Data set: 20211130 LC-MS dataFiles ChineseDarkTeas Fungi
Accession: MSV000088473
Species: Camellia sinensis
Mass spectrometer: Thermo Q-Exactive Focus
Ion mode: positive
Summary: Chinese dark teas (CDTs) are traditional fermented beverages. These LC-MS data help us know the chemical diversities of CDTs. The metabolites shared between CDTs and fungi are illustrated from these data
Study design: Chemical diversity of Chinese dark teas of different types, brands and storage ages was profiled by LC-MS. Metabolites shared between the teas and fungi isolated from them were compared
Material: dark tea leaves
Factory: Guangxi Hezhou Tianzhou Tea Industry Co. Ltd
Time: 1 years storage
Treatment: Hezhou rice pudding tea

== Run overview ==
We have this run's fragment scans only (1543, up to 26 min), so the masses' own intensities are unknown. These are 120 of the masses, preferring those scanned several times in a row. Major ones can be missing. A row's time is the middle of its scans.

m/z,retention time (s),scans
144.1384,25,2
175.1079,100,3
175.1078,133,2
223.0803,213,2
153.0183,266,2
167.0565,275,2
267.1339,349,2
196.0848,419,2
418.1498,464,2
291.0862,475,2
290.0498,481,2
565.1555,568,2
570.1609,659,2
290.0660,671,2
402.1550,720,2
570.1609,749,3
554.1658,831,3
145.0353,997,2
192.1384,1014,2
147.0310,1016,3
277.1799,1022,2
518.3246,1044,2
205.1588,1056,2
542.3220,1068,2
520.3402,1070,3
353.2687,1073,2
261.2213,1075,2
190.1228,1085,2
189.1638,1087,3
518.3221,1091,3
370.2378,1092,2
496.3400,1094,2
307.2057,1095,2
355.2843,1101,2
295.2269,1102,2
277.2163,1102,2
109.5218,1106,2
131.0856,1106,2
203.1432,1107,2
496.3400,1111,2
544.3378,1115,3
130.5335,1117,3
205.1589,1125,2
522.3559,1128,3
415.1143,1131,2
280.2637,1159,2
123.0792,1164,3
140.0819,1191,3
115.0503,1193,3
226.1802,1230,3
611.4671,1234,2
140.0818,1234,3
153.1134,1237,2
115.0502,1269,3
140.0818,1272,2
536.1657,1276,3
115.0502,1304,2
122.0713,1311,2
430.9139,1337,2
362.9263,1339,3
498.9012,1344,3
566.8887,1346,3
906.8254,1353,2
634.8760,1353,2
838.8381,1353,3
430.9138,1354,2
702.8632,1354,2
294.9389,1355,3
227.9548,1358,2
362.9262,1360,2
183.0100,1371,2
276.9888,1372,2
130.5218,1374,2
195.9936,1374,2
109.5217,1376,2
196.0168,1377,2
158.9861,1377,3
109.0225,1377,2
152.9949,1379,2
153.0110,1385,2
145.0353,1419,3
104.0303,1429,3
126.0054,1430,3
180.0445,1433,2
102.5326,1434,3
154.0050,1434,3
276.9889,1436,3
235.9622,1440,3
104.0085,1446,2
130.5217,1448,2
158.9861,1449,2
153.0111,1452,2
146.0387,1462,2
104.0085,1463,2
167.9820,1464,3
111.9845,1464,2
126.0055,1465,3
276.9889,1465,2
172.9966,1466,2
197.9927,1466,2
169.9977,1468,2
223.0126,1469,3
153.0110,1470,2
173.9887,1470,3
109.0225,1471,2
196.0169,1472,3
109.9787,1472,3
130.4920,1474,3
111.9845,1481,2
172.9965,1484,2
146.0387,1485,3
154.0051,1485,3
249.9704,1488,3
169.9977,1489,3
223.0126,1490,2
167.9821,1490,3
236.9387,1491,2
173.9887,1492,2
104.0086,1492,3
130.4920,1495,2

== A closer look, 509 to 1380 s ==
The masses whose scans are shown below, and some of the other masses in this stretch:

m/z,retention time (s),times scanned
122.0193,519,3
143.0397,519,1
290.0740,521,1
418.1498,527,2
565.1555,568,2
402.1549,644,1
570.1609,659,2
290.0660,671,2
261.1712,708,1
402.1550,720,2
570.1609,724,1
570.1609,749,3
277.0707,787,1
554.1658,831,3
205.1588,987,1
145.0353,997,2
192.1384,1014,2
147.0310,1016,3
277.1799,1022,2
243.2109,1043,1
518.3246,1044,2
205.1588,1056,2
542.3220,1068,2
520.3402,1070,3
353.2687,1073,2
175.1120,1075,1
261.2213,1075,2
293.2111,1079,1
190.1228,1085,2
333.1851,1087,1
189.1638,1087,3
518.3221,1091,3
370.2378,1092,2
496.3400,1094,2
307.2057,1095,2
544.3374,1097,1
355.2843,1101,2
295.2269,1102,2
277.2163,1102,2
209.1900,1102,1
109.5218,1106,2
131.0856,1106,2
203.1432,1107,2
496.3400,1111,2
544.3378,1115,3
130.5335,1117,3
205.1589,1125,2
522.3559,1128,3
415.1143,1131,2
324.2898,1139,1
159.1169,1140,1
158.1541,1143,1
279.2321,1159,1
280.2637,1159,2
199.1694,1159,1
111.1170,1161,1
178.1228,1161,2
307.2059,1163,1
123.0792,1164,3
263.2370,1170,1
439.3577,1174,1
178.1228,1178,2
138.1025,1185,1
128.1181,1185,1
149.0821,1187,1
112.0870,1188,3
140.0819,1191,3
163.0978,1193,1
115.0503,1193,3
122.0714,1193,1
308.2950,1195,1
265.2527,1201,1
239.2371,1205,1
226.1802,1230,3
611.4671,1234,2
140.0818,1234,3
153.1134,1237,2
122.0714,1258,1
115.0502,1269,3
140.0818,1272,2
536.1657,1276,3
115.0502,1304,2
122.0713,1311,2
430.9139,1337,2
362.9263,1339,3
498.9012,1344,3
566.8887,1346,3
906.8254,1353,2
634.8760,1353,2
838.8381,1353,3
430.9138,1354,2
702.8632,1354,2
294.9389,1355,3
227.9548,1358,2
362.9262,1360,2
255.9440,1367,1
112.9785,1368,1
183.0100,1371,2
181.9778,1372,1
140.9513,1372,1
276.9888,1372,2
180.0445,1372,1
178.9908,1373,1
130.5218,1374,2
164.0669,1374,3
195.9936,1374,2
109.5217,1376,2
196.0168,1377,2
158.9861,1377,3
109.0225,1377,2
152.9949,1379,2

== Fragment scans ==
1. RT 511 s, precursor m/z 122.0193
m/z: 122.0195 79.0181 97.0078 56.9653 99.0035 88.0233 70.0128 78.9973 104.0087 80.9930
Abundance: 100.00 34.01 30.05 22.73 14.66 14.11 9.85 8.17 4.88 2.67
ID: Precursor loses H2O to 104.0087. No confident formula. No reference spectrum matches.

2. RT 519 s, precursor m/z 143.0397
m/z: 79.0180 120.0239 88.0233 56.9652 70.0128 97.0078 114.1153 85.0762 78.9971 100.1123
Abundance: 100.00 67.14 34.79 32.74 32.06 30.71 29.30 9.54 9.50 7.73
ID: No confident formula. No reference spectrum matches.

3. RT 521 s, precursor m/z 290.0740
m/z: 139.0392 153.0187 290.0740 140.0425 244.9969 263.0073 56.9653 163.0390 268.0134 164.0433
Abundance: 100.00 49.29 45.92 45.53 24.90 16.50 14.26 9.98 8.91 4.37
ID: Likely formula C15H12O6 ([M+H]+, ion C15H13O6+). The selected precursor is its M+1 isotope peak.

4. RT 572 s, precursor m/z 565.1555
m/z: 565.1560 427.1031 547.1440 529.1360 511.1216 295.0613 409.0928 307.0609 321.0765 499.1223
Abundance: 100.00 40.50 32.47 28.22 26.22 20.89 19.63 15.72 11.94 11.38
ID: Isoschaftoside, O=c1cc(-c2ccc(O)cc2)oc2c(C3OC(CO)C(O)C(O)C3O)c(O)c(C3OCC(O)C(O)C3O)c(O)c12 or a close isomer (C26H28O14, [M+H]+). Class: Flavonoids.
Peaks:
  m/z 565.1560 C26H29O14+ precursor
  m/z 529.1360 C26H25O12+
  m/z 427.1031 C22H19O9+
  m/z 321.0765 C19H13O5+
  m/z 307.0609 C18H11O5+
  m/z 295.0613 C17H11O5+

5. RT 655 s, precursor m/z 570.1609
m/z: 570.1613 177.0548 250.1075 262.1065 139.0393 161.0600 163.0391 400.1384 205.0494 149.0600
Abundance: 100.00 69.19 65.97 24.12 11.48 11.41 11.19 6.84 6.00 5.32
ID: Purines V-VIII gallate, CCN1C(=O)CCC1c1c(O)cc(O)c2c1OC(c1cc(O)c(O)c(O)c1)C(OC(=O)c1cc(O)c(O)c(O)c1)C2 or a close isomer (C28H27NO12, [M+H]+). Class: Flavonoids.
Peaks:
  m/z 570.1613 C28H28NO12+ precursor
  m/z 250.1075 C13H16NO4+
  m/z 205.0494 C11H9O4+
  m/z 177.0548 C10H9O3+
  m/z 163.0391 C9H7O3+
  m/z 161.0600 C10H9O2+
  m/z 149.0600 C9H9O2+
  m/z 139.0393 C7H7O3+
Possible structures for C28H27NO12 [M+H]+ (probability):
  Purines V-VIII gallate, CCN1C(=O)CCC1c1c(O)cc(O)c2c1OC(c1cc(O)c(O)c(O)c1)C(OC(=O)c1cc(O)c(O)c(O)c1)C2 19%
  not listed 81%

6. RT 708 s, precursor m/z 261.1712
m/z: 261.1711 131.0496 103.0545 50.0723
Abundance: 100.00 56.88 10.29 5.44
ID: Likely formula C14H20N4O ([M+H]+, ion C14H21N4O+).
Peaks:
  m/z 261.1711 C14H21N4O+ precursor
  m/z 131.0496 C9H7O+
  m/z 103.0545 C8H7+
Possible structures for C14H20N4O [M+H]+ (probability):
  N-[4-(diaminomethylideneamino)butyl]-3-phenylprop-2-enamide, N=C(N)NCCCCNC(=O)C=Cc1ccccc1 (in silico) 13%
  CNC(=O)c1cccc(CCNC2=NCC(C)N2)c1 3%
  not listed 84%

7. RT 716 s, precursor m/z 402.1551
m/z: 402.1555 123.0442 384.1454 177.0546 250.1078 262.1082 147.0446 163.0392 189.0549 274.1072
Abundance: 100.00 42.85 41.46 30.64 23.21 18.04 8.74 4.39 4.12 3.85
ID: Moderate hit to Puerins I-IV, CCN1C(=O)CCC1c1c(O)cc(O)c2c1OC(c1ccc(O)c(O)c1)C(O)C2; C21H23NO7 as [M+H]+. The formula is firmer than the structure. Class: Phenylpropanoids and polyketides > Flavonoids.
Peaks:
  m/z 402.1555 C21H24NO7+ precursor
  m/z 384.1454 C21H22NO6+
  m/z 274.1072 C15H16NO4+
  m/z 262.1082 C14H16NO4+
  m/z 250.1078 C13H16NO4+
  m/z 189.0549 C11H9O3+
  m/z 177.0546 C10H9O3+
  m/z 163.0392 C9H7O3+
  m/z 123.0442 C7H7O2+

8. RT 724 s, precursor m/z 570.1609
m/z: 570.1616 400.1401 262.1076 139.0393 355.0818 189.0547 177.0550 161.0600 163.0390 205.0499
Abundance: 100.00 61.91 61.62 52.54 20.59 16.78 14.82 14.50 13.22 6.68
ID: C28H27NO12, [M+H]+: Purines V-VIII gallate or an isomer (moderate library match). CCN1C(=O)CCC1c1c(O)cc(O)c2c1OC(c1cc(O)c(O)c(O)c1)C(OC(=O)c1cc(O)c(O)c(O)c1)C2.
Peaks:
  m/z 570.1616 C28H28NO12+ precursor
  m/z 400.1401 C21H22NO7+
  m/z 355.0818 C19H15O7+
  m/z 262.1076 C14H16NO4+
  m/z 205.0499 C11H9O4+
  m/z 189.0547 C11H9O3+
  m/z 177.0550 C10H9O3+
  m/z 163.0390 C9H7O3+
  m/z 161.0600 C10H9O2+
  m/z 139.0393 C7H7O3+

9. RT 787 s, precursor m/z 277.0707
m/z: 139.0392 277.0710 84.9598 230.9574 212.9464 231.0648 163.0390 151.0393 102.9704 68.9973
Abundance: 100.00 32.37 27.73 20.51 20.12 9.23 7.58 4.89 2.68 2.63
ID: Composition C14H13O6+; not identified further. Class: Benzopyrans.
Peaks:
  m/z 277.0710 C14H13O6+ precursor
  m/z 231.0648 C13H11O4+
  m/z 163.0390 C9H7O3+
  m/z 151.0393 C8H7O3+
  m/z 139.0392 C7H7O3+

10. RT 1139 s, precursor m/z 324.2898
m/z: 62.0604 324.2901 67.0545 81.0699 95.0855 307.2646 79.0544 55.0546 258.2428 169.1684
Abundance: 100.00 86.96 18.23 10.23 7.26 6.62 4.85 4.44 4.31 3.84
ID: N-acylethanolamine; NAE 18:2; C20H37NO2; [M+H]+. Double-bond position and branching are not determined.
Peaks:
  m/z 324.2901 C20H38NO2+ precursor
  m/z 307.2646 C20H35O2+
  m/z 258.2428 C15H32NO2+
  m/z 95.0855 C7H11+
  m/z 81.0699 C6H9+
  m/z 79.0544 C6H7+
  m/z 67.0545 C5H7+
  m/z 62.0604 C2H8NO+
  m/z 55.0546 C4H7+

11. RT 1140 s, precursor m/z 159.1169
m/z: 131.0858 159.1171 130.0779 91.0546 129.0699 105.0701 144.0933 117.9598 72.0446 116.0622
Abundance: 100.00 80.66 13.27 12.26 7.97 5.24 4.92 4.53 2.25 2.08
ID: Composition C12H15+; not identified further.
Peaks:
  m/z 159.1171 C12H15+ precursor
  m/z 131.0858 C10H11+
  m/z 130.0779 C10H10+•
  m/z 129.0699 C10H9+
  m/z 105.0701 C8H9+
  m/z 91.0546 C7H7+

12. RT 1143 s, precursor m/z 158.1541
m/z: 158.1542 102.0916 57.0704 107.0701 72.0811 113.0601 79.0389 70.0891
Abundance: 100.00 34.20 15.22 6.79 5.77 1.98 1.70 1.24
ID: Likely formula C9H19NO ([M+H]+, ion C9H20NO+).
Peaks:
  m/z 158.1542 C9H20NO+ precursor
  m/z 102.0916 C5H12NO+
  m/z 72.0811 C4H10N+
  m/z 57.0704 C4H9+

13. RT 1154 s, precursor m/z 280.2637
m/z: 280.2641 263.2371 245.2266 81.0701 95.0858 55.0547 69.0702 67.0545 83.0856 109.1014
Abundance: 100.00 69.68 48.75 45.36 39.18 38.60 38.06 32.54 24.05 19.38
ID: Composition C18H34NO+; not identified further.
Peaks:
  m/z 280.2641 C18H34NO+ precursor
  m/z 263.2371 C18H31O+
  m/z 245.2266 C18H29+
  m/z 109.1014 C8H13+
  m/z 95.0858 C7H11+
  m/z 83.0856 C6H11+
  m/z 81.0701 C6H9+
  m/z 69.0702 C5H9+
  m/z 67.0545 C5H7+
  m/z 55.0547 C4H7+

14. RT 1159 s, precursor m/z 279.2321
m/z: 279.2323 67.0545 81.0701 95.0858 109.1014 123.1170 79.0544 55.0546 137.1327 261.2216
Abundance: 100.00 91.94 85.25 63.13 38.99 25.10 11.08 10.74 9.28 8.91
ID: Composition C18H31O2+; not identified further. Class: Fatty Acyls.
Peaks:
  m/z 279.2323 C18H31O2+ precursor
  m/z 261.2216 C18H29O+
  m/z 137.1327 C10H17+
  m/z 123.1170 C9H15+
  m/z 109.1014 C8H13+
  m/z 95.0858 C7H11+
  m/z 81.0701 C6H9+
  m/z 79.0544 C6H7+
  m/z 67.0545 C5H7+
  m/z 55.0546 C4H7+

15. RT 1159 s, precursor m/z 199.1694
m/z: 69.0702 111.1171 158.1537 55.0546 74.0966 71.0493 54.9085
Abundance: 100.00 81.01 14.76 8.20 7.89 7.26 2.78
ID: Composition C12H23O2+; not identified further.
Peaks:
  m/z 111.1171 C8H15+
  m/z 71.0493 C4H7O+
  m/z 69.0702 C5H9+
  m/z 55.0546 C4H7+
Possible structures for C12H24O3 [M+H-H2O]+ (probability):
  CC(C)C(=O)OCC(C)(C)C(O)C(C)C 16%
  not listed 84%

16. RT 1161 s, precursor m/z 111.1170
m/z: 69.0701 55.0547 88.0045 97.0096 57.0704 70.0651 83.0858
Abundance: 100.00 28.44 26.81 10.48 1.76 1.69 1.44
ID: Composition C8H15+; not identified further.
Peaks:
  m/z 69.0701 C5H9+
  m/z 55.0547 C4H7+

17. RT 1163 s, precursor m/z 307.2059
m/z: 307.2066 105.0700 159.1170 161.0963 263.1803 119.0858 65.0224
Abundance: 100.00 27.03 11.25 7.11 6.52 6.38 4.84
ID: Composition C22H27O+; not identified further.
Peaks:
  m/z 307.2066 C22H27O+ precursor
  m/z 263.1803 C20H23+
  m/z 161.0963 C11H13O+
  m/z 159.1170 C12H15+
  m/z 119.0858 C9H11+
  m/z 105.0700 C8H9+

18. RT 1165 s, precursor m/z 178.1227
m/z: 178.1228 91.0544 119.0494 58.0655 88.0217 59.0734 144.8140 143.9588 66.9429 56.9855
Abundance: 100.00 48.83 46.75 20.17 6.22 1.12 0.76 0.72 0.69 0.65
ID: Composition C11H16NO+; not identified further.
Peaks:
  m/z 178.1228 C11H16NO+ precursor
  m/z 119.0494 C8H7O+
  m/z 91.0544 C7H7+
  m/z 58.0655 C3H8N+
Possible structures for C11H16NO [M]+ (probability):
  (3-formylphenyl)methyl-trimethylazanium, C[N+](C)(C)Cc1cccc(C=O)c1 34%
  (2-formylphenyl)methyl-trimethylazanium, C[N+](C)(C)Cc1ccccc1C=O 27%
  trimethyl(phenacyl)azanium, C[N+](C)(C)CC(=O)c1ccccc1 16%
  (4-formylphenyl)methyl-trimethylazanium, C[N+](C)(C)Cc1ccc(C=O)cc1 4%
  not listed 19%

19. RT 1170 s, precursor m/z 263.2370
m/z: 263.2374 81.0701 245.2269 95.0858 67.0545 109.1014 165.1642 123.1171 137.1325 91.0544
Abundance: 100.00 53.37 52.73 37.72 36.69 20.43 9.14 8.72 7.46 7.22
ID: Composition C18H31O+; not identified further.
Peaks:
  m/z 263.2374 C18H31O+ precursor
  m/z 245.2269 C18H29+
  m/z 165.1642 C12H21+
  m/z 137.1325 C10H17+
  m/z 123.1171 C9H15+
  m/z 109.1014 C8H13+
  m/z 95.0858 C7H11+
  m/z 91.0544 C7H7+
  m/z 81.0701 C6H9+
  m/z 67.0545 C5H7+

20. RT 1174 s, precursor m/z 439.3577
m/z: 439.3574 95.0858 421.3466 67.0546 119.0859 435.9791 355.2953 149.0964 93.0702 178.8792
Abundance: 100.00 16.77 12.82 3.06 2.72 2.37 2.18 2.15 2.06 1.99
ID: Best ion formula, uncertain: C30H47O2+.
Peaks:
  m/z 439.3574 C30H47O2+ precursor
  m/z 421.3466 C30H45O+
  m/z 149.0964 C10H13O+
  m/z 119.0859 C9H11+
  m/z 95.0858 C7H11+
  m/z 93.0702 C7H9+
  m/z 67.0546 C5H7+

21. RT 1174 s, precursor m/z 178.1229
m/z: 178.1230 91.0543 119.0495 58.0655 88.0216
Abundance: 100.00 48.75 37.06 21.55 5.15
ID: Composition C11H16NO+; not identified further.
Peaks:
  m/z 178.1230 C11H16NO+ precursor
  m/z 119.0495 C8H7O+
  m/z 91.0543 C7H7+
  m/z 58.0655 C3H8N+
Possible structures for C11H16NO [M]+ (probability):
  (3-formylphenyl)methyl-trimethylazanium, C[N+](C)(C)Cc1cccc(C=O)c1 34%
  (2-formylphenyl)methyl-trimethylazanium, C[N+](C)(C)Cc1ccccc1C=O 27%
  trimethyl(phenacyl)azanium, C[N+](C)(C)CC(=O)c1ccccc1 16%
  (4-formylphenyl)methyl-trimethylazanium, C[N+](C)(C)Cc1ccc(C=O)cc1 4%
  not listed 19%

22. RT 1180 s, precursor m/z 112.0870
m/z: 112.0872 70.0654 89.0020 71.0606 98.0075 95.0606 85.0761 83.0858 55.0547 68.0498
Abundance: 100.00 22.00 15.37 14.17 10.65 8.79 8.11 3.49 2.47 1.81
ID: Composition C5H10N3+; not identified further. Class: Azoles.
Peaks:
  m/z 112.0872 C5H10N3+ precursor
  m/z 95.0606 C5H7N2+
  m/z 85.0761 C4H9N2+
  m/z 71.0606 C3H7N2+
  m/z 70.0654 C4H8N+
  m/z 68.0498 C4H6N+
  m/z 55.0547 C4H7+

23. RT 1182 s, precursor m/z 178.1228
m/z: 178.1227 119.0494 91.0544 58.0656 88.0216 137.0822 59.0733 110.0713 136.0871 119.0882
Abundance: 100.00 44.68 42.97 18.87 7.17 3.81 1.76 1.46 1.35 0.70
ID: Composition C11H16NO+; not identified further.
Peaks:
  m/z 178.1227 C11H16NO+ precursor
  m/z 119.0494 C8H7O+
  m/z 91.0544 C7H7+
  m/z 58.0656 C3H8N+
Possible structures for C11H16NO [M]+ (probability):
  trimethyl(phenacyl)azanium, C[N+](C)(C)CC(=O)c1ccccc1 45%
  (4-formylphenyl)methyl-trimethylazanium, C[N+](C)(C)Cc1ccc(C=O)cc1 7%
  trimethyl-(2-oxo-1-phenylethyl)azanium, C[N+](C)(C)C(C=O)c1ccccc1 4%
  not listed 44%

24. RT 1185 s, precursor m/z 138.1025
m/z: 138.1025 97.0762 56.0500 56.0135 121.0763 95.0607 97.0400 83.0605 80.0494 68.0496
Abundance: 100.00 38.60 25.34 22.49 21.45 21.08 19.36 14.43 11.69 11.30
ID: Composition C7H12N3+; not identified further.
Peaks:
  m/z 138.1025 C7H12N3+ precursor
  m/z 121.0763 C7H9N2+
  m/z 97.0762 C5H9N2+
  m/z 95.0607 C5H7N2+
  m/z 83.0605 C4H7N2+
  m/z 80.0494 C5H6N+
  m/z 68.0496 C4H6N+
  m/z 56.0500 C3H6N+

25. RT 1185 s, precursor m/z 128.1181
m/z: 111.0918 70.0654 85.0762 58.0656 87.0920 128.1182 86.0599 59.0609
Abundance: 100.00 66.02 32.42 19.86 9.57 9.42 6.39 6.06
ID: Likely formula C6H13N3 ([M+H]+, ion C6H14N3+).
Peaks:
  m/z 128.1182 C6H14N3+ precursor
  m/z 111.0918 C6H11N2+
  m/z 87.0920 C4H11N2+
  m/z 85.0762 C4H9N2+
  m/z 70.0654 C4H8N+
  m/z 59.0609 C2H7N2+
  m/z 58.0656 C3H8N+
Possible structures for C6H13N3 [M+H]+ (probability):
  2-(2-methyl-4,5-dihydroimidazol-1-yl)ethanamine, CC1=NCCN1CCN 23%
  (2-methyl-1,4,5,6-tetrahydropyrimidin-6-yl)methanamine, CC1=NCCC(CN)N1 6%
  2,6-dimethyl-1,4,5,6-tetrahydropyrimidin-4-amine, CC1=NC(N)CC(C)N1 4%
  not listed 67%

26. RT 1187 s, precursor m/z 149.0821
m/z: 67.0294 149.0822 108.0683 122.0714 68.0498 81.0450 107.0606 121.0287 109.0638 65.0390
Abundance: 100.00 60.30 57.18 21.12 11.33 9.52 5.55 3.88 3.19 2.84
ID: Composition C7H9N4+; not identified further.
Peaks:
  m/z 149.0822 C7H9N4+ precursor
  m/z 122.0714 C6H8N3+
  m/z 108.0683 C6H8N2+•
  m/z 107.0606 C6H7N2+
  m/z 81.0450 C4H5N2+
  m/z 68.0498 C4H6N+
  m/z 67.0294 C3H3N2+

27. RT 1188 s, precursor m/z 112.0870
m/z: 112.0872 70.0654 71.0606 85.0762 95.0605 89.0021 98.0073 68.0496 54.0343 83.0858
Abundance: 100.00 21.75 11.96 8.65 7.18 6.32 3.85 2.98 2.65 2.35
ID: Composition C5H10N3+; not identified further.
Peaks:
  m/z 112.0872 C5H10N3+ precursor
  m/z 95.0605 C5H7N2+
  m/z 85.0762 C4H9N2+
  m/z 71.0606 C3H7N2+
  m/z 70.0654 C4H8N+
  m/z 68.0496 C4H6N+
  m/z 54.0343 C3H4N+

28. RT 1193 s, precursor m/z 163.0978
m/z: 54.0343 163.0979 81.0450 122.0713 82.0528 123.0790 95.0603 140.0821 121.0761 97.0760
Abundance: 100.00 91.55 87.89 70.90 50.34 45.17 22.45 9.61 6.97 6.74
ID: Composition C8H11N4+; not identified further.
Peaks:
  m/z 163.0979 C8H11N4+ precursor
  m/z 123.0790 C6H9N3+•
  m/z 122.0713 C6H8N3+
  m/z 121.0761 C7H9N2+
  m/z 97.0760 C5H9N2+
  m/z 95.0603 C5H7N2+
  m/z 81.0450 C4H5N2+
  m/z 54.0343 C3H4N+

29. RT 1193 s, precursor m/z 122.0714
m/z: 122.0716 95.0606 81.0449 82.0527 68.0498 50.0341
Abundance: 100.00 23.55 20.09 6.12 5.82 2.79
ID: Composition C6H8N3+; not identified further.
Peaks:
  m/z 122.0716 C6H8N3+ precursor
  m/z 95.0606 C5H7N2+
  m/z 81.0449 C4H5N2+
  m/z 68.0498 C4H6N+

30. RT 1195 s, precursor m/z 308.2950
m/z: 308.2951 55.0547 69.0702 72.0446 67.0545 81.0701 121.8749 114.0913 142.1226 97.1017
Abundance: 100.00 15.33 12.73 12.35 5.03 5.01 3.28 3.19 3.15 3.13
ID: Composition C20H38NO+; not identified further.
Peaks:
  m/z 308.2951 C20H38NO+ precursor
  m/z 142.1226 C8H16NO+
  m/z 114.0913 C6H12NO+
  m/z 97.1017 C7H13+
  m/z 81.0701 C6H9+
  m/z 72.0446 C3H6NO+
  m/z 69.0702 C5H9+
  m/z 67.0545 C5H7+
  m/z 55.0547 C4H7+

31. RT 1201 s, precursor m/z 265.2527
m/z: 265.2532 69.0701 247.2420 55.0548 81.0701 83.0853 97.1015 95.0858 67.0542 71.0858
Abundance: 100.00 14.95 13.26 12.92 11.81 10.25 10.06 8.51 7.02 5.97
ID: Composition C18H33O+; not identified further. Class: Fatty Acyls.
Peaks:
  m/z 265.2532 C18H33O+ precursor
  m/z 247.2420 C18H31+
  m/z 97.1015 C7H13+
  m/z 95.0858 C7H11+
  m/z 83.0853 C6H11+
  m/z 81.0701 C6H9+
  m/z 71.0858 C5H11+
  m/z 69.0701 C5H9+
  m/z 67.0542 C5H7+
  m/z 55.0548 C4H7+

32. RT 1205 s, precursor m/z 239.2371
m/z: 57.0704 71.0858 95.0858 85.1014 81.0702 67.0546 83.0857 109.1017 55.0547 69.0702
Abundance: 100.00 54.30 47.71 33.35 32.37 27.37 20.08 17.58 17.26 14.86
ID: Composition C16H31O+; not identified further. Class: Fatty Acyls.
Peaks:
  m/z 109.1017 C8H13+
  m/z 95.0858 C7H11+
  m/z 85.1014 C6H13+
  m/z 83.0857 C6H11+
  m/z 81.0702 C6H9+
  m/z 71.0858 C5H11+
  m/z 69.0702 C5H9+
  m/z 67.0546 C5H7+
  m/z 57.0704 C4H9+
  m/z 55.0547 C4H7+

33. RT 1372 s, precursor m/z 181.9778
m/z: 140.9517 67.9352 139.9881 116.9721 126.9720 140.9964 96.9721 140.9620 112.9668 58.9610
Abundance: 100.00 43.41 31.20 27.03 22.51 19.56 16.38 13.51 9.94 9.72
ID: Reads as inorganic or metal-containing ion.

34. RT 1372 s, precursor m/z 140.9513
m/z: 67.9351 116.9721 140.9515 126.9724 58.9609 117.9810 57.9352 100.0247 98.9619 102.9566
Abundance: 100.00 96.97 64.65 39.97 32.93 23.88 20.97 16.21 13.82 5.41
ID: Reads as inorganic or metal-containing ion.

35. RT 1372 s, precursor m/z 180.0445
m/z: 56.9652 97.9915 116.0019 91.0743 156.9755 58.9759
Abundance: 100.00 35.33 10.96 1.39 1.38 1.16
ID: Reads as calcium adduct ion (CaC6H10N3O+).

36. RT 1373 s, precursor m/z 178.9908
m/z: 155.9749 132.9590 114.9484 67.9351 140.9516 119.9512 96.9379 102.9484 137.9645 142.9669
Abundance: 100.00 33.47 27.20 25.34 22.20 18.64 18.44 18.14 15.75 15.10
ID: Reads as inorganic or metal-containing ion.

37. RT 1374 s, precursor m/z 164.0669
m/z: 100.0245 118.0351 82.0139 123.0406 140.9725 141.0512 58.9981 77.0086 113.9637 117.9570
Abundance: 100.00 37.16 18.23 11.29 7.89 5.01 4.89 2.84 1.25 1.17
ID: Reads as magnesium adduct ion (MgC6H10N3O+).

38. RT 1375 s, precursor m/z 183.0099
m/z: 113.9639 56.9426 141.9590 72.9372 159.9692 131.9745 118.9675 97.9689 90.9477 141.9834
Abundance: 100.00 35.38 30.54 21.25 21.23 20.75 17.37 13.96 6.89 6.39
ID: Reads as inorganic or metal-containing ion.

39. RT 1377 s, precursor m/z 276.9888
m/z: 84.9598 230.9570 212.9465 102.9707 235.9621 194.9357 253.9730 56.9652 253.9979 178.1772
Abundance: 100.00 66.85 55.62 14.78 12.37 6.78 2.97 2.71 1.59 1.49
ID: Reads as inorganic or metal-containing ion.

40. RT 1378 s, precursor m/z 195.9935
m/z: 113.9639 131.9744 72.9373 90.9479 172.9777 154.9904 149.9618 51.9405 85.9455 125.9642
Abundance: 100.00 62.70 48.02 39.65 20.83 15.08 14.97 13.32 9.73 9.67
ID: Reads as inorganic or metal-containing ion.

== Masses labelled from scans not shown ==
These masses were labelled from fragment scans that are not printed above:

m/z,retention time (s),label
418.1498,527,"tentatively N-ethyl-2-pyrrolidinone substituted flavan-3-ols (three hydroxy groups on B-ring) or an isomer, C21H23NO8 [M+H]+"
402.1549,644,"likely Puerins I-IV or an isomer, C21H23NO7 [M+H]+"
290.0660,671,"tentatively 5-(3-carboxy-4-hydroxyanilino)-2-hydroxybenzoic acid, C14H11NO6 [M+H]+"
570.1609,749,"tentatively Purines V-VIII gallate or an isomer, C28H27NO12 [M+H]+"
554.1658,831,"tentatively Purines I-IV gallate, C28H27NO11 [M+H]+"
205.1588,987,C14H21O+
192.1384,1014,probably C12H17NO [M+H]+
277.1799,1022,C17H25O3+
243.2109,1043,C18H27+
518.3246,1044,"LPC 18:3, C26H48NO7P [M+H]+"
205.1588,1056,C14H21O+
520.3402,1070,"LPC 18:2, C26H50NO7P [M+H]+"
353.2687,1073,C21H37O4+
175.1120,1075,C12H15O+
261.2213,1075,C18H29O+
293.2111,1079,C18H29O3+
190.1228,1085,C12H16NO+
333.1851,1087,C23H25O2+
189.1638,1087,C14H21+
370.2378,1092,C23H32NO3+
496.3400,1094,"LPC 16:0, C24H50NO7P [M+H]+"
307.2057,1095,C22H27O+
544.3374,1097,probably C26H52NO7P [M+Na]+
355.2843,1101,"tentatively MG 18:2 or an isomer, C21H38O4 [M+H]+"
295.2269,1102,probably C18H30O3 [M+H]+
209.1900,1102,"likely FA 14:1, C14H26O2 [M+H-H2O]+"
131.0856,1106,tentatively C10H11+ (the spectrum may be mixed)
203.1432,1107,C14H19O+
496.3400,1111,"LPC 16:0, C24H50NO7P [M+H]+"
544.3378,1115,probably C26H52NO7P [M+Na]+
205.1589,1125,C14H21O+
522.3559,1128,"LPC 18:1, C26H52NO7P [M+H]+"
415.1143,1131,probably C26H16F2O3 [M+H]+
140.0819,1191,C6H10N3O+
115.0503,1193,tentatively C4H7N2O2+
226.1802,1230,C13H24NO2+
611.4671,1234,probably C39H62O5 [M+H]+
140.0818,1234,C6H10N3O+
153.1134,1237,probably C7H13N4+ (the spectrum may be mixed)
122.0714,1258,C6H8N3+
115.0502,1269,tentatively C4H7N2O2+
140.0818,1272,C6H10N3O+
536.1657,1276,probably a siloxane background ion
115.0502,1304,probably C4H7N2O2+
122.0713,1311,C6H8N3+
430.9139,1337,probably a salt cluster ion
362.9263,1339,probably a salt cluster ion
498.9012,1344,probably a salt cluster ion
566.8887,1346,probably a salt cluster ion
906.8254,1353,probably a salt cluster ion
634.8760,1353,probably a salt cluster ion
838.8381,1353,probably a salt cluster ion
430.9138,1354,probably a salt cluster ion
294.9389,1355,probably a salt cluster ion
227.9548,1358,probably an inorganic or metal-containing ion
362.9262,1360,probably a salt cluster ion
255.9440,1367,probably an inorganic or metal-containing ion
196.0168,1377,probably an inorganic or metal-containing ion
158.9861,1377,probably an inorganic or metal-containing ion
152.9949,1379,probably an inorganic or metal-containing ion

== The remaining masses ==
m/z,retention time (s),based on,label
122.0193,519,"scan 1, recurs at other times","unknown (perhaps background, or a peak's tail)"
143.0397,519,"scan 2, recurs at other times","unknown (perhaps background, or a peak's tail)"
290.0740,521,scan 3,perhaps an isotope peak of C15H13O6+
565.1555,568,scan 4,"Isoschaftoside or an isomer, C26H28O14 [M+H]+"
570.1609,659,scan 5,"Purines V-VIII gallate or an isomer, C28H27NO12 [M+H]+"
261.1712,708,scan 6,probably C14H20N4O [M+H]+
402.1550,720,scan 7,"tentatively Puerins I-IV or an isomer, C21H23NO7 [M+H]+"
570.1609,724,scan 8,"tentatively Purines V-VIII gallate or an isomer, C28H27NO12 [M+H]+"
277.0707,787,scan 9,C14H13O6+
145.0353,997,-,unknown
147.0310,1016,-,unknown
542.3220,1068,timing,probably [M+Na]+ of the molecule that gives 520.3402 (LPC 18:2)
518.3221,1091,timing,probably [M+Na]+ of the molecule that gives 496.3400 (LPC 16:0)
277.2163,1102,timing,probably [M+H-H2O]+ of the molecule that gives 295.2269 (C18H30O3)
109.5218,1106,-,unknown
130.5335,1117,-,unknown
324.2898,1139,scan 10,"NAE 18:2, C20H37NO2 [M+H]+"
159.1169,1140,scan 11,C12H15+
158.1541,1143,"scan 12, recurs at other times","probably C9H19NO [M+H]+ (perhaps background, or a peak's tail)"
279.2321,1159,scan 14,C18H31O2+
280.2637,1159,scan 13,C18H34NO+
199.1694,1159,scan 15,C12H23O2+
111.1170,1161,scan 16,C8H15+
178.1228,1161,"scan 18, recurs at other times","C11H16NO+ (perhaps background, or a peak's tail)"
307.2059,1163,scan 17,C22H27O+
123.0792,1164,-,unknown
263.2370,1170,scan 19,C18H31O+
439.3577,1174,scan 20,tentatively C30H47O2+
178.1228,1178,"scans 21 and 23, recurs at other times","C11H16NO+ (perhaps background, or a peak's tail)"
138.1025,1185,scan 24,C7H12N3+
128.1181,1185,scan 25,probably C6H13N3 [M+H]+
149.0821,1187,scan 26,C7H9N4+
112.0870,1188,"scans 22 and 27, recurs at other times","C5H10N3+ (perhaps background, or a peak's tail)"
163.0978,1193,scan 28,C8H11N4+
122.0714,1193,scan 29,C6H8N3+
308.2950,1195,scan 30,C20H38NO+
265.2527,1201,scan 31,C18H33O+
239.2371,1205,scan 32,C16H31O+
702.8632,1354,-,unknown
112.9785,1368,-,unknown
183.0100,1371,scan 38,probably an inorganic or metal-containing ion
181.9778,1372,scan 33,probably an inorganic or metal-containing ion
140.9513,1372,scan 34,probably an inorganic or metal-containing ion
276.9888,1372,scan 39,probably an inorganic or metal-containing ion
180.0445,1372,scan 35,probably a calcium adduct ion
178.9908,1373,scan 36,probably an inorganic or metal-containing ion
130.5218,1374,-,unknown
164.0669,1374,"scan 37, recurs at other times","probably a magnesium adduct ion (perhaps background, or a peak's tail)"
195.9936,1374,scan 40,probably an inorganic or metal-containing ion
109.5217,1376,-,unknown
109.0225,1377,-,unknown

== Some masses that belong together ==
- At 1070 s, 2 masses probably come from one molecule, LPC 18:2 (C26H50NO7P): 520.3402 [M+H]+ and 542.3220 [M+Na]+.
- At 1094 s, 2 masses probably come from one molecule, LPC 16:0 (C24H50NO7P): 496.3400 [M+H]+ and 518.3221 [M+Na]+.
- At 1102 s, 2 masses probably come from one molecule, C18H30O3: 295.2269 [M+H]+ and 277.2163 [M+H-H2O]+.